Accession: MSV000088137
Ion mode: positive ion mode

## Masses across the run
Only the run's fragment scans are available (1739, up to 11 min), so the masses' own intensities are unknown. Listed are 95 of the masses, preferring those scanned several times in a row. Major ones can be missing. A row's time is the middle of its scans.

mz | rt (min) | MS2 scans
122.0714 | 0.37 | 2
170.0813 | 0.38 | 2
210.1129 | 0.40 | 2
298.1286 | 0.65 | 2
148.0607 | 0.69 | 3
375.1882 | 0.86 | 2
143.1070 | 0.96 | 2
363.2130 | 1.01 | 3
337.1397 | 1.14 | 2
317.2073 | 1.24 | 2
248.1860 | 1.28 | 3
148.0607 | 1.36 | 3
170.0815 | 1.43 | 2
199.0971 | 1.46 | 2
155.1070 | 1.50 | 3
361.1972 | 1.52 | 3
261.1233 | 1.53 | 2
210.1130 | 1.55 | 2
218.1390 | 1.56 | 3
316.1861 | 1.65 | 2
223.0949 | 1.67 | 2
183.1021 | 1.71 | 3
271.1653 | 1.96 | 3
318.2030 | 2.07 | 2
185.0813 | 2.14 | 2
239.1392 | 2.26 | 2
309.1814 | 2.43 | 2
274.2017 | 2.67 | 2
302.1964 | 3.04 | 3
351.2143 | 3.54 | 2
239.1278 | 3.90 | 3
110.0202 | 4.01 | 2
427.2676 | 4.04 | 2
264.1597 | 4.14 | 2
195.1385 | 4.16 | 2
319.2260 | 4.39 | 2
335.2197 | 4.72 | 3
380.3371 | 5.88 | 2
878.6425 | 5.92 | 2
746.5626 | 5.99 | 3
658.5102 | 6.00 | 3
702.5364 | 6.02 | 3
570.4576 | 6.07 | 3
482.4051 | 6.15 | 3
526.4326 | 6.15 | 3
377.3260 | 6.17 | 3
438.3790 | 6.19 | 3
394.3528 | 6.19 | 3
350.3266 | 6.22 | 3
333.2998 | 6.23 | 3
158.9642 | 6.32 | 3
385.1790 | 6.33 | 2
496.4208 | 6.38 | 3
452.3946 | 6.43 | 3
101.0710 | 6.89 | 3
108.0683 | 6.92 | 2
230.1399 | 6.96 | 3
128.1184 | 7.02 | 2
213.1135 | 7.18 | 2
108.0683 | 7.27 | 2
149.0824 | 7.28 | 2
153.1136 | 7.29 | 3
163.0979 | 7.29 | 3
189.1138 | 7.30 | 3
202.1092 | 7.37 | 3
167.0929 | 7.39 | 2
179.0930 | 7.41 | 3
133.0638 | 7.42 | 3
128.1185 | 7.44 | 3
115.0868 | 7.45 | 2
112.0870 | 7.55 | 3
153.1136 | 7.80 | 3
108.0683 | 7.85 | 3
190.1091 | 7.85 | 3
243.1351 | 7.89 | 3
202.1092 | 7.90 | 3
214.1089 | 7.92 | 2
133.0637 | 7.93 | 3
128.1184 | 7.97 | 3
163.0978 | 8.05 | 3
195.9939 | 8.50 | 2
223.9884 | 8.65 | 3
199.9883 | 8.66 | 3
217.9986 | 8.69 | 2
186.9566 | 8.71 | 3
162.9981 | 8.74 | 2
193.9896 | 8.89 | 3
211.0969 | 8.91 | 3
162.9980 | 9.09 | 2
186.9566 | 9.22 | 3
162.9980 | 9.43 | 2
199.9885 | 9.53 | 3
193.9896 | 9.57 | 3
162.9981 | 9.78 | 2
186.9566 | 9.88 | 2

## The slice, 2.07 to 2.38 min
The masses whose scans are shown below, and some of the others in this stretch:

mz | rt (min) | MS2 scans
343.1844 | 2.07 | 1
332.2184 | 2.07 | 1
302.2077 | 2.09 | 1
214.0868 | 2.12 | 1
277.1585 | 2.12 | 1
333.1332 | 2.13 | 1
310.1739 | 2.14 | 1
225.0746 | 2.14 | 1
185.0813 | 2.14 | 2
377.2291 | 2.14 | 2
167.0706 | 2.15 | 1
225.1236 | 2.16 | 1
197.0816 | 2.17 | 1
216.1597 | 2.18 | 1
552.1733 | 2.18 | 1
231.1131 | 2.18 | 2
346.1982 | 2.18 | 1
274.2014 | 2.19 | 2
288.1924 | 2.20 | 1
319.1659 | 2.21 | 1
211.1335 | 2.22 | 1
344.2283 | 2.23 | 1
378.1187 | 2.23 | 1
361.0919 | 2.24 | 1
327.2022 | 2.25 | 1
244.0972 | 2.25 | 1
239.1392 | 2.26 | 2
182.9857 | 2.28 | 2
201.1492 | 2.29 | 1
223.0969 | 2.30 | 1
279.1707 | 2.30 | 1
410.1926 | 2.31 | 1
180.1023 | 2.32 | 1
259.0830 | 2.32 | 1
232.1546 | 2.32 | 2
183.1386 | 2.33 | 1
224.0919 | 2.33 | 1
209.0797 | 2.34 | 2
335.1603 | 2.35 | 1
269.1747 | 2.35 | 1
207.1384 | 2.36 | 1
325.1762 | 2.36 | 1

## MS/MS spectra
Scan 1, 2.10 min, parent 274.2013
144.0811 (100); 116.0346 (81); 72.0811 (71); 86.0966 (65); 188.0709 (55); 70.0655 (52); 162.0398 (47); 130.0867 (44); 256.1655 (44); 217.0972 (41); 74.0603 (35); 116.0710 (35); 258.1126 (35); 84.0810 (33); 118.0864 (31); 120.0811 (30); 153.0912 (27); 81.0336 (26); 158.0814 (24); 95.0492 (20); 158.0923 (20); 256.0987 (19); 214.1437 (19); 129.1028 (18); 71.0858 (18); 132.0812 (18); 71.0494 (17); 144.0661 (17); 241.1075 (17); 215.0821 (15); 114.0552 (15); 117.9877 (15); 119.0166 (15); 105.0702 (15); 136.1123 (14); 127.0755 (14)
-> Tentative composition C14H28NO4+.
Fragment ions: 70.0655: C4H8N+; 71.0494: C4H7O+; 71.0858: C5H11+; 72.0811: C4H10N+; 74.0603: C3H8NO+; 81.0336: C5H5O+; 84.0810: C5H10N+; 86.0966: C5H12N+; 95.0492: C6H7O+; 105.0702: C8H9+; 114.0552: C5H8NO2+; 116.0346: C4H6NO3+; 116.0710: C5H10NO2+; 118.0864: C5H12NO2+; 120.0811: C8H10N+; 127.0755: C7H11O2+; 130.0867: C6H12NO2+; 132.0812: C9H10N+; 136.1123: C9H14N+; 144.0661: C6H10NO3+; 144.0811: C10H10N+; 158.0814: C7H12NO3+; 214.1437: C11H20NO3+
Ranked candidates for C14H27NO4 [M+H]+: 0.14 CCCOCC(=O)NC(C(=O)OC(C)(C)C)C(C)C; 0.06 CC(C)OCC(=O)NC(C(=O)OC(C)(C)C)C(C)C; 0.80 other

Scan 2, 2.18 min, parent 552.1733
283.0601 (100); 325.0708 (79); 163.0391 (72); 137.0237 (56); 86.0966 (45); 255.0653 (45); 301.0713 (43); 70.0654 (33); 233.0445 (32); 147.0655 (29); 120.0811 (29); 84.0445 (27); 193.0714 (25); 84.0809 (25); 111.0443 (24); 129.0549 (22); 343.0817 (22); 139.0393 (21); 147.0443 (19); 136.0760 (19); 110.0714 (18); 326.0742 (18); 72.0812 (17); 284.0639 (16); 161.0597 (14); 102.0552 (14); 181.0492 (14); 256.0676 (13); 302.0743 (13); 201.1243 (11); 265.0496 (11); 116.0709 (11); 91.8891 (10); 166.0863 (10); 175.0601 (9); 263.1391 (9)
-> Tentative composition C25H30NO13+.
Fragment ions: 111.0443: C6H7O2+; 129.0549: C6H9O3+; 137.0237: C7H5O3+; 139.0393: C7H7O3+; 147.0443: C9H7O2+; 147.0655: C6H11O4+; 161.0597: C10H9O2+; 163.0391: C9H7O3+; 166.0863: C9H12NO2+; 175.0601: C7H11O5+; 181.0492: C9H9O4+; 193.0714: C7H13O6+; 233.0445: C12H9O5+; 255.0653: C15H11O4+; 265.0496: C16H9O4+; 283.0601: C16H11O5+; 301.0713: C16H13O6+; 325.0708: C18H13O6+; 343.0817: C18H15O7+

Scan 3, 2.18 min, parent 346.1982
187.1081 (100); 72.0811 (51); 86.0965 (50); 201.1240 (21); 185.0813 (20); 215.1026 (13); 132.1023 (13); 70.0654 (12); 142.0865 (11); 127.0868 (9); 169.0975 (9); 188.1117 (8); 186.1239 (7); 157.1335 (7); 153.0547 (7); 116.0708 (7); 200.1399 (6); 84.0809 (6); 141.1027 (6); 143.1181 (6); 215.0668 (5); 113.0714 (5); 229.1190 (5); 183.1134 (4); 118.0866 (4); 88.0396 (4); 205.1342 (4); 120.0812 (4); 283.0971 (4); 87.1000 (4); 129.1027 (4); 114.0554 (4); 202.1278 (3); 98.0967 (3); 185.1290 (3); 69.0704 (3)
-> Ion C15H28N3O6+, likely [M+H]+ of C15H27N3O6; structure open.
Fragment ions: 70.0654: C4H8N+; 72.0811: C4H10N+; 84.0809: C5H10N+; 86.0965: C5H12N+; 113.0714: C5H9N2O+; 116.0708: C5H10NO2+; 118.0866: C5H12NO2+; 127.0868: C6H11N2O+; 132.1023: C6H14NO2+; 141.1027: C7H13N2O+; 142.0865: C7H12NO2+; 143.1181: C7H15N2O+; 153.0547: C8H9O3+; 157.1335: C8H17N2O+; 169.0975: C8H13N2O2+; 183.1134: C9H15N2O2+; 185.0813: C9H13O4+; 186.1239: C8H16N3O2+; 187.1081: C8H15N2O3+; 200.1399: C9H18N3O2+; 201.1240: C9H17N2O3+; 215.0668: C8H11N2O5+; 215.1026: C9H15N2O4+; 229.1190: C10H17N2O4+
Ranked candidates for C15H27N3O6 [M+H]+: 0.09 Val-Asp-Ile, CCC(C)C(NC(=O)C(CC(=O)O)NC(=O)C(N)C(C)C)C(=O)O; 0.07 Val-Asp-Leu, CC(C)CC(NC(=O)C(CC(=O)O)NC(=O)C(N)C(C)C)C(=O)O; 0.84 other

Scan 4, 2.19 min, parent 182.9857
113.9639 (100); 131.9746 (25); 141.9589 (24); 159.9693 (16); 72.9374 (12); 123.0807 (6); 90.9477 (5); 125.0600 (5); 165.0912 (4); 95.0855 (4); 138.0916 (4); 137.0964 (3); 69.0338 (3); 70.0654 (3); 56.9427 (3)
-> Likely inorganic or metal-containing ion.

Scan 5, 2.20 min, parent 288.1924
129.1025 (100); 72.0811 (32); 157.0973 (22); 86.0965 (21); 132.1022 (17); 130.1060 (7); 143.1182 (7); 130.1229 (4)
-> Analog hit: ValylIsoleucine | CCC(C)C(NC(=O)C(N)C(C)C)C(=O)O | [M+H]+ | delta +57.0215 | +C2H3NO. So [M+H]+ of C13H25N3O4. Treat the relationship as a lead only.
Fragment ions: 72.0811: C4H10N+; 86.0965: C5H12N+; 129.1025: C6H13N2O+; 132.1022: C6H14NO2+; 143.1182: C7H15N2O+

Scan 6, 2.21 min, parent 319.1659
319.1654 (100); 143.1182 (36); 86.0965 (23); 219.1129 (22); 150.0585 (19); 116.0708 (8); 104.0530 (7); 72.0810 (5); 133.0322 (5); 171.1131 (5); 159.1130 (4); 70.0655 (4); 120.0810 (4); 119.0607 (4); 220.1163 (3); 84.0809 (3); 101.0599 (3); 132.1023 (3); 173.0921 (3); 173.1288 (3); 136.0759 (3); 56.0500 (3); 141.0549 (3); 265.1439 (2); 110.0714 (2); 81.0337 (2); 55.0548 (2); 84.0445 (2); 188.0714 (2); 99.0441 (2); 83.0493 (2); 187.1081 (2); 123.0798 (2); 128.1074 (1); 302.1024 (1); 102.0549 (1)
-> Tentative composition C17H23N2O4+. Another ion of the same compound would help confirm this.
Fragment ions: 55.0548: C4H7+; 56.0500: C3H6N+; 70.0655: C4H8N+; 72.0810: C4H10N+; 81.0337: C5H5O+; 83.0493: C5H7O+; 84.0445: C4H6NO+; 84.0809: C5H10N+; 86.0965: C5H12N+; 99.0441: C5H7O2+; 101.0599: C5H9O2+; 116.0708: C5H10NO2+; 119.0607: C7H7N2+; 120.0810: C8H10N+; 123.0798: C8H11O+; 132.1023: C6H14NO2+; 136.0759: C8H10NO+; 141.0549: C7H9O3+; 143.1182: C7H15N2O+; 159.1130: C7H15N2O2+; 171.1131: C8H15N2O2+; 173.0921: C7H13N2O3+; 173.1288: C8H17N2O2+; 187.1081: C8H15N2O3+; 188.0714: C11H10NO2+; 219.1129: C12H15N2O2+; 265.1439: C15H21O4+; 319.1654: C17H23N2O4+ precursor

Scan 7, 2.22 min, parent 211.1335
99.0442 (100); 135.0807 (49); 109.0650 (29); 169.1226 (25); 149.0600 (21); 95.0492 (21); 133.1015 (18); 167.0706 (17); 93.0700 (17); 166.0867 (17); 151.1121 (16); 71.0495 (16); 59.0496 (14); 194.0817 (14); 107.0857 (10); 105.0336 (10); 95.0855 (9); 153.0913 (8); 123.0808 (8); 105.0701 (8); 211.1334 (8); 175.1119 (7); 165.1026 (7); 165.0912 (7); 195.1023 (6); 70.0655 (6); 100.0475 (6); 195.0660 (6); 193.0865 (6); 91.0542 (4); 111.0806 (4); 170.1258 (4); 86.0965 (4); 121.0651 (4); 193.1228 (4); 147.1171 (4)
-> Ion C12H19O3+, likely [M+H]+ of C12H18O3; structure open.
Fragment ions: 59.0496: C3H7O+; 71.0495: C4H7O+; 91.0542: C7H7+; 93.0700: C7H9+; 95.0492: C6H7O+; 95.0855: C7H11+; 99.0442: C5H7O2+; 105.0336: C7H5O+; 105.0701: C8H9+; 107.0857: C8H11+; 109.0650: C7H9O+; 111.0806: C7H11O+; 123.0808: C8H11O+; 133.1015: C10H13+; 135.0807: C9H11O+; 149.0600: C9H9O2+; 151.1121: C10H15O+; 153.0913: C9H13O2+; 165.0912: C10H13O2+; 167.0706: C9H11O3+; 169.1226: C10H17O2+; 175.1119: C12H15O+; 195.1023: C11H15O3+; 211.1334: C12H19O3+ precursor

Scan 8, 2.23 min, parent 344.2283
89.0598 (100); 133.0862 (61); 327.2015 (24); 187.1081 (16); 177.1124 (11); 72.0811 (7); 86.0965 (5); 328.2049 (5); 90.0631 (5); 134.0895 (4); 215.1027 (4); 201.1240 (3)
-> heptaethylene glycol, OCCOCCOCCOCCOCCOCCOCCO; C14H30O8, [M+NH4]+. No standard was run. Likely class: Organooxygen compounds.
Fragment ions: 89.0598: C4H9O2+ (piece *CCOCCO); 133.0862: C6H13O3+ (piece *CCOCCOCCO); 177.1124: C8H17O4+ (piece *CCOCCOCCOCCO); 327.2015: C14H31O8+
Ranked candidates for C14H30O8 [M+NH4]+: 0.95 heptaethylene glycol, OCCOCCOCCOCCOCCOCCOCCO; 0.05 other

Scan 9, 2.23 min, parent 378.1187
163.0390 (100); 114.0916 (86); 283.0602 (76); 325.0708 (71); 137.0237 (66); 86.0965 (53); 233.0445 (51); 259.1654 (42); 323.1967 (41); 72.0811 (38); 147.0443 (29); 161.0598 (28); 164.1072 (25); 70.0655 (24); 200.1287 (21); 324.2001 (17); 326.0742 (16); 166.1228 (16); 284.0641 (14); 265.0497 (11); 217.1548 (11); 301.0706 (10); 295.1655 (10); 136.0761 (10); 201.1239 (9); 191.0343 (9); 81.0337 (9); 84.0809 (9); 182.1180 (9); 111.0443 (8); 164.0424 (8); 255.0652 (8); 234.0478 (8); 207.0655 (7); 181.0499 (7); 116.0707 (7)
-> Ion formula C18H20NO8+; adduct and structure open.
Fragment ions: 81.0337: C5H5O+; 111.0443: C6H7O2+; 137.0237: C7H5O3+; 147.0443: C9H7O2+; 161.0598: C10H9O2+; 163.0390: C9H7O3+; 164.1072: C10H14NO+; 166.1228: C10H16NO+; 181.0499: C9H9O4+; 182.1180: C10H16NO2+; 191.0343: C10H7O4+; 207.0655: C11H11O4+; 233.0445: C12H9O5+; 255.0652: C15H11O4+; 265.0497: C16H9O4+; 283.0602: C16H11O5+; 301.0706: C16H13O6+; 325.0708: C18H13O6+

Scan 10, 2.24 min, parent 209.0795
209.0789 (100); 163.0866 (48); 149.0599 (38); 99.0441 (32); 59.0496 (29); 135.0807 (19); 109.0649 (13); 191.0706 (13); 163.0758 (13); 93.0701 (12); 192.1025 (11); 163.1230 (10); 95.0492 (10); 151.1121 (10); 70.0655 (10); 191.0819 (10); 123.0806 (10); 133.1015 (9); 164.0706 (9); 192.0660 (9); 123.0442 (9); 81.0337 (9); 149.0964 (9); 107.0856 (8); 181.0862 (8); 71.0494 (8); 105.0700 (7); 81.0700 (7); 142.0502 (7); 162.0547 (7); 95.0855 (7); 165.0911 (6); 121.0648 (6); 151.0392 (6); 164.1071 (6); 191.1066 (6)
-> Fragments with one fitting formula: 149.0964 C10H13O+, 142.0502 C6H8NO3+, 135.0807 C9H11O+, 133.1015 C10H13+, 123.0806 C8H11O+, 123.0442 C7H7O2+, 121.0648 C8H9O+, 109.0649 C7H9O+, 107.0856 C8H11+, 105.0700 C8H9+, 99.0441 C5H7O2+, 95.0855 C7H11+, 95.0492 C6H7O+, 93.0701 C7H9+, 81.0700 C6H9+, 81.0337 C5H5O+, 71.0494 C4H7O+, 70.0655 C4H8N+, 59.0496 C3H7O+. Commonly read as 70.0655 (proline immonium), though other structures fit.

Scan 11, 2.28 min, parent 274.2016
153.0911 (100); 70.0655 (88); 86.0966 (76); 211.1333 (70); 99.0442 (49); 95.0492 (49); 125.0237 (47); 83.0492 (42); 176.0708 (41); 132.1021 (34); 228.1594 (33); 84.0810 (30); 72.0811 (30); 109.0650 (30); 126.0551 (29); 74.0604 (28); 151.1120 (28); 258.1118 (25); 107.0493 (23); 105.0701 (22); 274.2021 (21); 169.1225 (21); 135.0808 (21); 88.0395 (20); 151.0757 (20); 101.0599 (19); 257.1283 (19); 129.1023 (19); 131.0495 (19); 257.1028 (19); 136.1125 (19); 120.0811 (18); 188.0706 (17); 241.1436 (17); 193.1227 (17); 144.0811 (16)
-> Tentative composition C14H28NO4+. A better scan would help confirm this.
Fragment ions: 70.0655: C4H8N+; 72.0811: C4H10N+; 74.0604: C3H8NO+; 83.0492: C5H7O+; 84.0810: C5H10N+; 86.0966: C5H12N+; 88.0395: C3H6NO2+; 95.0492: C6H7O+; 99.0442: C5H7O2+; 101.0599: C5H9O2+; 105.0701: C8H9+; 107.0493: C7H7O+; 109.0650: C7H9O+; 120.0811: C8H10N+; 125.0237: C6H5O3+; 126.0551: C6H8NO2+; 131.0495: C9H7O+; 132.1021: C6H14NO2+; 135.0808: C9H11O+; 136.1125: C9H14N+; 144.0811: C10H10N+; 169.1225: C10H17O2+; 193.1227: C12H17O2+; 211.1333: C12H19O3+; 228.1594: C12H22NO3+; 274.2021: C14H28NO4+ precursor

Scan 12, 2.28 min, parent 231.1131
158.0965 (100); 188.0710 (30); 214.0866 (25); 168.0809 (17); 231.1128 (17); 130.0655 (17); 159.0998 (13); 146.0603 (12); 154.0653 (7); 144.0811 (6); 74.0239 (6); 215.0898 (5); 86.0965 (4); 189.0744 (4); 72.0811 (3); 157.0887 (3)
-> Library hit: Tetrahydroharman-3-carboxylic acid; C13H14N2O2; [M+H]+; CC1NC(C(=O)O)Cc2c1[nH]c1ccccc21.
Fragment ions: 74.0239: C2H4NO2+; 130.0655: C9H8N+ indolylmethyl (quinolinium); 144.0811: C10H10N+; 146.0603: C9H8NO+; 154.0653: C11H8N+; 158.0965: C11H12N+; 168.0809: C12H10N+; 188.0710: C11H10NO2+; 214.0866: C13H12NO2+; 231.1128: C13H15N2O2+ precursor

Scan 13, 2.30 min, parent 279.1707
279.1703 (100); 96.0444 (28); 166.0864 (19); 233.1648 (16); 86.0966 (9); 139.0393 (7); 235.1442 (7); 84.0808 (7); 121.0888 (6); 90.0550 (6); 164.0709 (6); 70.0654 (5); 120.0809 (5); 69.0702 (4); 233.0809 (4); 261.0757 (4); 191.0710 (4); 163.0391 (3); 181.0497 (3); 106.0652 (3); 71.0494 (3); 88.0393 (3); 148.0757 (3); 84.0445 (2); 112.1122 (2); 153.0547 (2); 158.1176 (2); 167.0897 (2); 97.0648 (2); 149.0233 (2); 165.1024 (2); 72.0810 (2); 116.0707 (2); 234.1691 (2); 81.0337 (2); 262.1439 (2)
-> Ion formula C15H23N2O3+; adduct and structure open. Likely class: Carboxylic acids and derivatives.
Fragment ions: 69.0702: C5H9+; 70.0654: C4H8N+; 71.0494: C4H7O+; 72.0810: C4H10N+; 81.0337: C5H5O+; 84.0445: C4H6NO+; 84.0808: C5H10N+; 86.0966: C5H12N+; 88.0393: C3H6NO2+; 90.0550: C3H8NO2+; 96.0444: C5H6NO+; 97.0648: C6H9O+; 106.0652: C7H8N+; 112.1122: C7H14N+; 116.0707: C5H10NO2+; 120.0809: C8H10N+; 121.0888: C8H11N+•; 139.0393: C7H7O3+; 148.0757: C9H10NO+; 149.0233: C8H5O3+; 153.0547: C8H9O3+; 158.1176: C8H16NO2+; 163.0391: C9H7O3+; 164.0709: C9H10NO2+; 165.1024: C9H13N2O+; 166.0864: C9H12NO2+; 191.0710: C11H11O3+; 233.1648: C14H21N2O+; 235.1442: C13H19N2O2+; 262.1439: C15H20NO3+; 279.1703: C15H23N2O3+ precursor

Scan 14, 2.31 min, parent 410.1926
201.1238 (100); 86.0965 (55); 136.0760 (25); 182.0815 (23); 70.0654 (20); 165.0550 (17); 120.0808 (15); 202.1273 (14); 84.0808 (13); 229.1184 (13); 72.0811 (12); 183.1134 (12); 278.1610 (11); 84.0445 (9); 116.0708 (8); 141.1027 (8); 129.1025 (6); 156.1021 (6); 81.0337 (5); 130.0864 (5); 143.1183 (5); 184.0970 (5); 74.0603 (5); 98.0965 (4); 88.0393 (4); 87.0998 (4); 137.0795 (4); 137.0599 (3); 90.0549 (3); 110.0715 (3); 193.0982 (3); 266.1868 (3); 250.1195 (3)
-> [M+H]+ of C19H27N3O7; a weak lead is Asp-Ile-Tyr, CCC(C)C(NC(=O)C(N)CC(=O)O)C(=O)NC(Cc1ccc(O)cc1)C(=O)O or something close to it. Likely class: Polypeptides.
Fragment ions: 70.0654: C4H8N+; 72.0811: C4H10N+; 74.0603: C3H8NO+; 81.0337: C5H5O+; 84.0445: C4H6NO+; 84.0808: C5H10N+; 86.0965: C5H12N+; 98.0965: C6H12N+; 116.0708: C5H10NO2+; 120.0808: C8H10N+; 129.1025: C6H13N2O+; 130.0864: C6H12NO2+; 136.0760: C8H10NO+; 141.1027: C7H13N2O+; 143.1183: C7H15N2O+; 156.1021: C8H14NO2+; 165.0550: C9H9O3+; 182.0815: C9H12NO3+; 183.1134: C9H15N2O2+; 184.0970: C9H14NO3+; 201.1238: C9H17N2O3+; 229.1184: C10H17N2O4+; 278.1610: C12H24NO6+
Ranked candidates for C19H27N3O7 [M+H]+: 0.32 Asp-Ile-Tyr, CCC(C)C(NC(=O)C(N)CC(=O)O)C(=O)NC(Cc1ccc(O)cc1)C(=O)O; 0.08 Asp-Leu-Tyr, CC(C)CC(NC(=O)C(N)CC(=O)O)C(=O)NC(Cc1ccc(O)cc1)C(=O)O; 0.60 other

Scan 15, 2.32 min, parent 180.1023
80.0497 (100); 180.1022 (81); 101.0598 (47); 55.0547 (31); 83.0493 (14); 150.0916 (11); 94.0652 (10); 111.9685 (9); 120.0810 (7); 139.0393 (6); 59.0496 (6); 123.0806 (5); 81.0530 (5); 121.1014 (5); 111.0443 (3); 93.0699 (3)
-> Ion formula C10H14NO2+; adduct and structure open.
Fragment ions: 55.0547: C4H7+; 59.0496: C3H7O+; 80.0497: C5H6N+; 83.0493: C5H7O+; 94.0652: C6H8N+; 101.0598: C5H9O2+; 120.0810: C8H10N+; 121.1014: C9H13+; 123.0806: C8H11O+; 150.0916: C9H12NO+; 180.1022: C10H14NO2+ precursor
Ranked candidates for C10H14NO2 [M]+: 0.16 carboxybutylpyridinium, O=C(O)CCCC[n+]1ccccc1; 0.84 other

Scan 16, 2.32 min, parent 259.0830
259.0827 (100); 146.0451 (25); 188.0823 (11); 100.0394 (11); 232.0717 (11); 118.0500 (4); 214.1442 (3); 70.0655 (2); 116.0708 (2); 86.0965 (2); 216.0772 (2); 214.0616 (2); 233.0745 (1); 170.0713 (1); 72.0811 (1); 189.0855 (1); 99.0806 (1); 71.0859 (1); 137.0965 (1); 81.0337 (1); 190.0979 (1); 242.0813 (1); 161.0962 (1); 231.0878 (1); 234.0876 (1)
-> Mass differences fit HCN to 232.0717. Fragments with one fitting formula: 118.0500 C4H8NO3+, 116.0708 C5H10NO2+, 100.0394 C4H6NO2+, 86.0965 C5H12N+, 70.0655 C4H8N+.

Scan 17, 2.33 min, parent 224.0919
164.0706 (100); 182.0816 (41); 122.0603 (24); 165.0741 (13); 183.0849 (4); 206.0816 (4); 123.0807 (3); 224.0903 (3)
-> Ion formula C11H14NO4+; adduct and structure open.
Fragment ions: 122.0603: C7H8NO+; 164.0706: C9H10NO2+; 182.0816: C9H12NO3+; 224.0903: C11H14NO4+ precursor

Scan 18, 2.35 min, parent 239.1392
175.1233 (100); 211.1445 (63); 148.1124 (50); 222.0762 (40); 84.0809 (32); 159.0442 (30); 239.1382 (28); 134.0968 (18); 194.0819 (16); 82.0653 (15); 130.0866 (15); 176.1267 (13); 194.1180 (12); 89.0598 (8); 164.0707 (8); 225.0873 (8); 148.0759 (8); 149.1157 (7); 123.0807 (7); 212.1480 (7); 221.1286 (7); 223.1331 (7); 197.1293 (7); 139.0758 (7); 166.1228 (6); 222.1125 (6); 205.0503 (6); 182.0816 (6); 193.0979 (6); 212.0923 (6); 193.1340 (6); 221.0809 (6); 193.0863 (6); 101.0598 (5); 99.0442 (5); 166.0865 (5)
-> Tentative composition C12H19N2O3+.
Fragment ions: 82.0653: C5H8N+; 84.0809: C5H10N+; 99.0442: C5H7O2+; 101.0598: C5H9O2+; 123.0807: C8H11O+; 130.0866: C6H12NO2+; 134.0968: C9H12N+; 139.0758: C8H11O2+; 148.0759: C9H10NO+; 148.1124: C10H14N+; 164.0707: C9H10NO2+; 166.0865: C9H12NO2+; 166.1228: C10H16NO+; 175.1233: C11H15N2+; 182.0816: C9H12NO3+; 193.0863: C11H13O3+; 193.0979: C10H13N2O2+; 193.1340: C11H17N2O+; 194.0819: C10H12NO3+; 194.1180: C11H16NO2+; 197.1293: C10H17N2O2+; 211.1445: C11H19N2O2+; 221.1286: C12H17N2O2+; 222.1125: C12H16NO3+; 239.1382: C12H19N2O3+ precursor
Ranked candidates for C12H18N2O3 [M+H]+: 0.19 2-amino-6-(2-formyl-5-methylpyrrol-1-yl)hexanoic acid, Cc1ccc(C=O)n1CCCCC(N)C(=O)O (in silico); 0.81 other

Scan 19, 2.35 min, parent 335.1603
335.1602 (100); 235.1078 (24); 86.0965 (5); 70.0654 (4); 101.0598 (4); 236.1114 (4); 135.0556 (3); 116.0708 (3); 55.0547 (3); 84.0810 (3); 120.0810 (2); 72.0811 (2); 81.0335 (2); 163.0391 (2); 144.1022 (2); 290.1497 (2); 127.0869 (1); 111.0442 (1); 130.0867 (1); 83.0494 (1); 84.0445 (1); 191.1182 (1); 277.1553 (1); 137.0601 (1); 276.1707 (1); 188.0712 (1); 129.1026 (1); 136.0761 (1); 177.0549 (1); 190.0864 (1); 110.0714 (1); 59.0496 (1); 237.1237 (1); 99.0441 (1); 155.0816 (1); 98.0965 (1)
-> Tentative composition C17H23N2O5+. Another ion of the same compound would help confirm this.
Fragment ions: 55.0547: C4H7+; 70.0654: C4H8N+; 72.0811: C4H10N+; 81.0335: C5H5O+; 83.0494: C5H7O+; 84.0445: C4H6NO+; 84.0810: C5H10N+; 86.0965: C5H12N+; 101.0598: C5H9O2+; 111.0442: C6H7O2+; 116.0708: C5H10NO2+; 120.0810: C8H10N+; 127.0869: C6H11N2O+; 130.0867: C6H12NO2+; 135.0556: C7H7N2O+; 144.1022: C7H14NO2+; 163.0391: C9H7O3+; 188.0712: C11H10NO2+; 191.1182: C11H15N2O+; 235.1078: C12H15N2O3+; 277.1553: C15H21N2O3+; 335.1602: C17H23N2O5+ precursor

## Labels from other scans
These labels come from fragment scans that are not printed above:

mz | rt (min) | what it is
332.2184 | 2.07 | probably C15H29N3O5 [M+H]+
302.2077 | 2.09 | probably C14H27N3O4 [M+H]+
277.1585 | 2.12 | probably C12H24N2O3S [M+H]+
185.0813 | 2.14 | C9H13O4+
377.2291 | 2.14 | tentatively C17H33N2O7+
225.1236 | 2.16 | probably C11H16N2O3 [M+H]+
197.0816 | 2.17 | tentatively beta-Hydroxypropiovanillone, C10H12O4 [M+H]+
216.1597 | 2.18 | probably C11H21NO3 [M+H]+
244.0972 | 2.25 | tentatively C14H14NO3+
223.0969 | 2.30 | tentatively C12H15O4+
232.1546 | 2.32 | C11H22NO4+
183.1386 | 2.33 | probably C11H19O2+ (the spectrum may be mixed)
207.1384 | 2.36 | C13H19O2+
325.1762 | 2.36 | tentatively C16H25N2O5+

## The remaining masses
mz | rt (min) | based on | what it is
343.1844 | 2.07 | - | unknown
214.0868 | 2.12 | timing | probably [M+H-NH3]+ of the molecule that gives 231.1131 (putatively Tetrahydroharman-3-carboxylic acid)
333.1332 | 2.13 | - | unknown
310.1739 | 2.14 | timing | probably [M+Na]+ of the molecule that gives 288.1924 (C13H25N3O4)
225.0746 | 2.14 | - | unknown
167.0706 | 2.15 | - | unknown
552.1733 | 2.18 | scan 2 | tentatively C25H30NO13+
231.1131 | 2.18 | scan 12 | putatively Tetrahydroharman-3-carboxylic acid, C13H14N2O2 [M+H]+
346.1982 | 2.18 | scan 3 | probably C15H27N3O6 [M+H]+
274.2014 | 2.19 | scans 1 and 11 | tentatively C14H28NO4+
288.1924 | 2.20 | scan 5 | probably C13H25N3O4 [M+H]+
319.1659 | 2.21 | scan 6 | tentatively C17H23N2O4+
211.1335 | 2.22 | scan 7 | probably C12H18O3 [M+H]+
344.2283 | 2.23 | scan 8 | heptaethylene glycol, C14H30O8 [M+NH4]+, usually a lab contaminant
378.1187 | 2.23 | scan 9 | C18H20NO8+
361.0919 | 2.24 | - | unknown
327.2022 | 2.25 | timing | probably [M+H]+ of the molecule that gives 344.2283 (heptaethylene glycol), usually a lab contaminant
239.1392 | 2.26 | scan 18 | tentatively C12H19N2O3+
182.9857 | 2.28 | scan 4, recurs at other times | probably an inorganic or metal-containing ion (perhaps background, or a peak's tail)
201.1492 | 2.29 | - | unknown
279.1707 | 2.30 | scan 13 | C15H23N2O3+
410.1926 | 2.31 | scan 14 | tentatively Asp-Ile-Tyr or an isomer, C19H27N3O7 [M+H]+
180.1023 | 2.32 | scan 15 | C10H14NO2+
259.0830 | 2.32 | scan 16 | unknown
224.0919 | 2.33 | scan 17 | C11H14NO4+
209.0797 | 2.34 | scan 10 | unknown
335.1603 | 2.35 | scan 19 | tentatively C17H23N2O5+
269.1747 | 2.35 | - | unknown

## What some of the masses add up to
- At 2.18 min, 2 masses probably come from one molecule, putatively Tetrahydroharman-3-carboxylic acid (C13H14N2O2): 231.1131 [M+H]+ and 214.0868 [M+H-NH3]+.
- At 2.20 min, 2 masses probably come from one molecule, C13H25N3O4: 288.1924 [M+H]+ and 310.1739 [M+Na]+.
- At 2.23 min, 2 masses probably come from one molecule, heptaethylene glycol (C14H30O8), usually a lab contaminant: 344.2283 [M+NH4]+ and 327.2022 [M+H]+.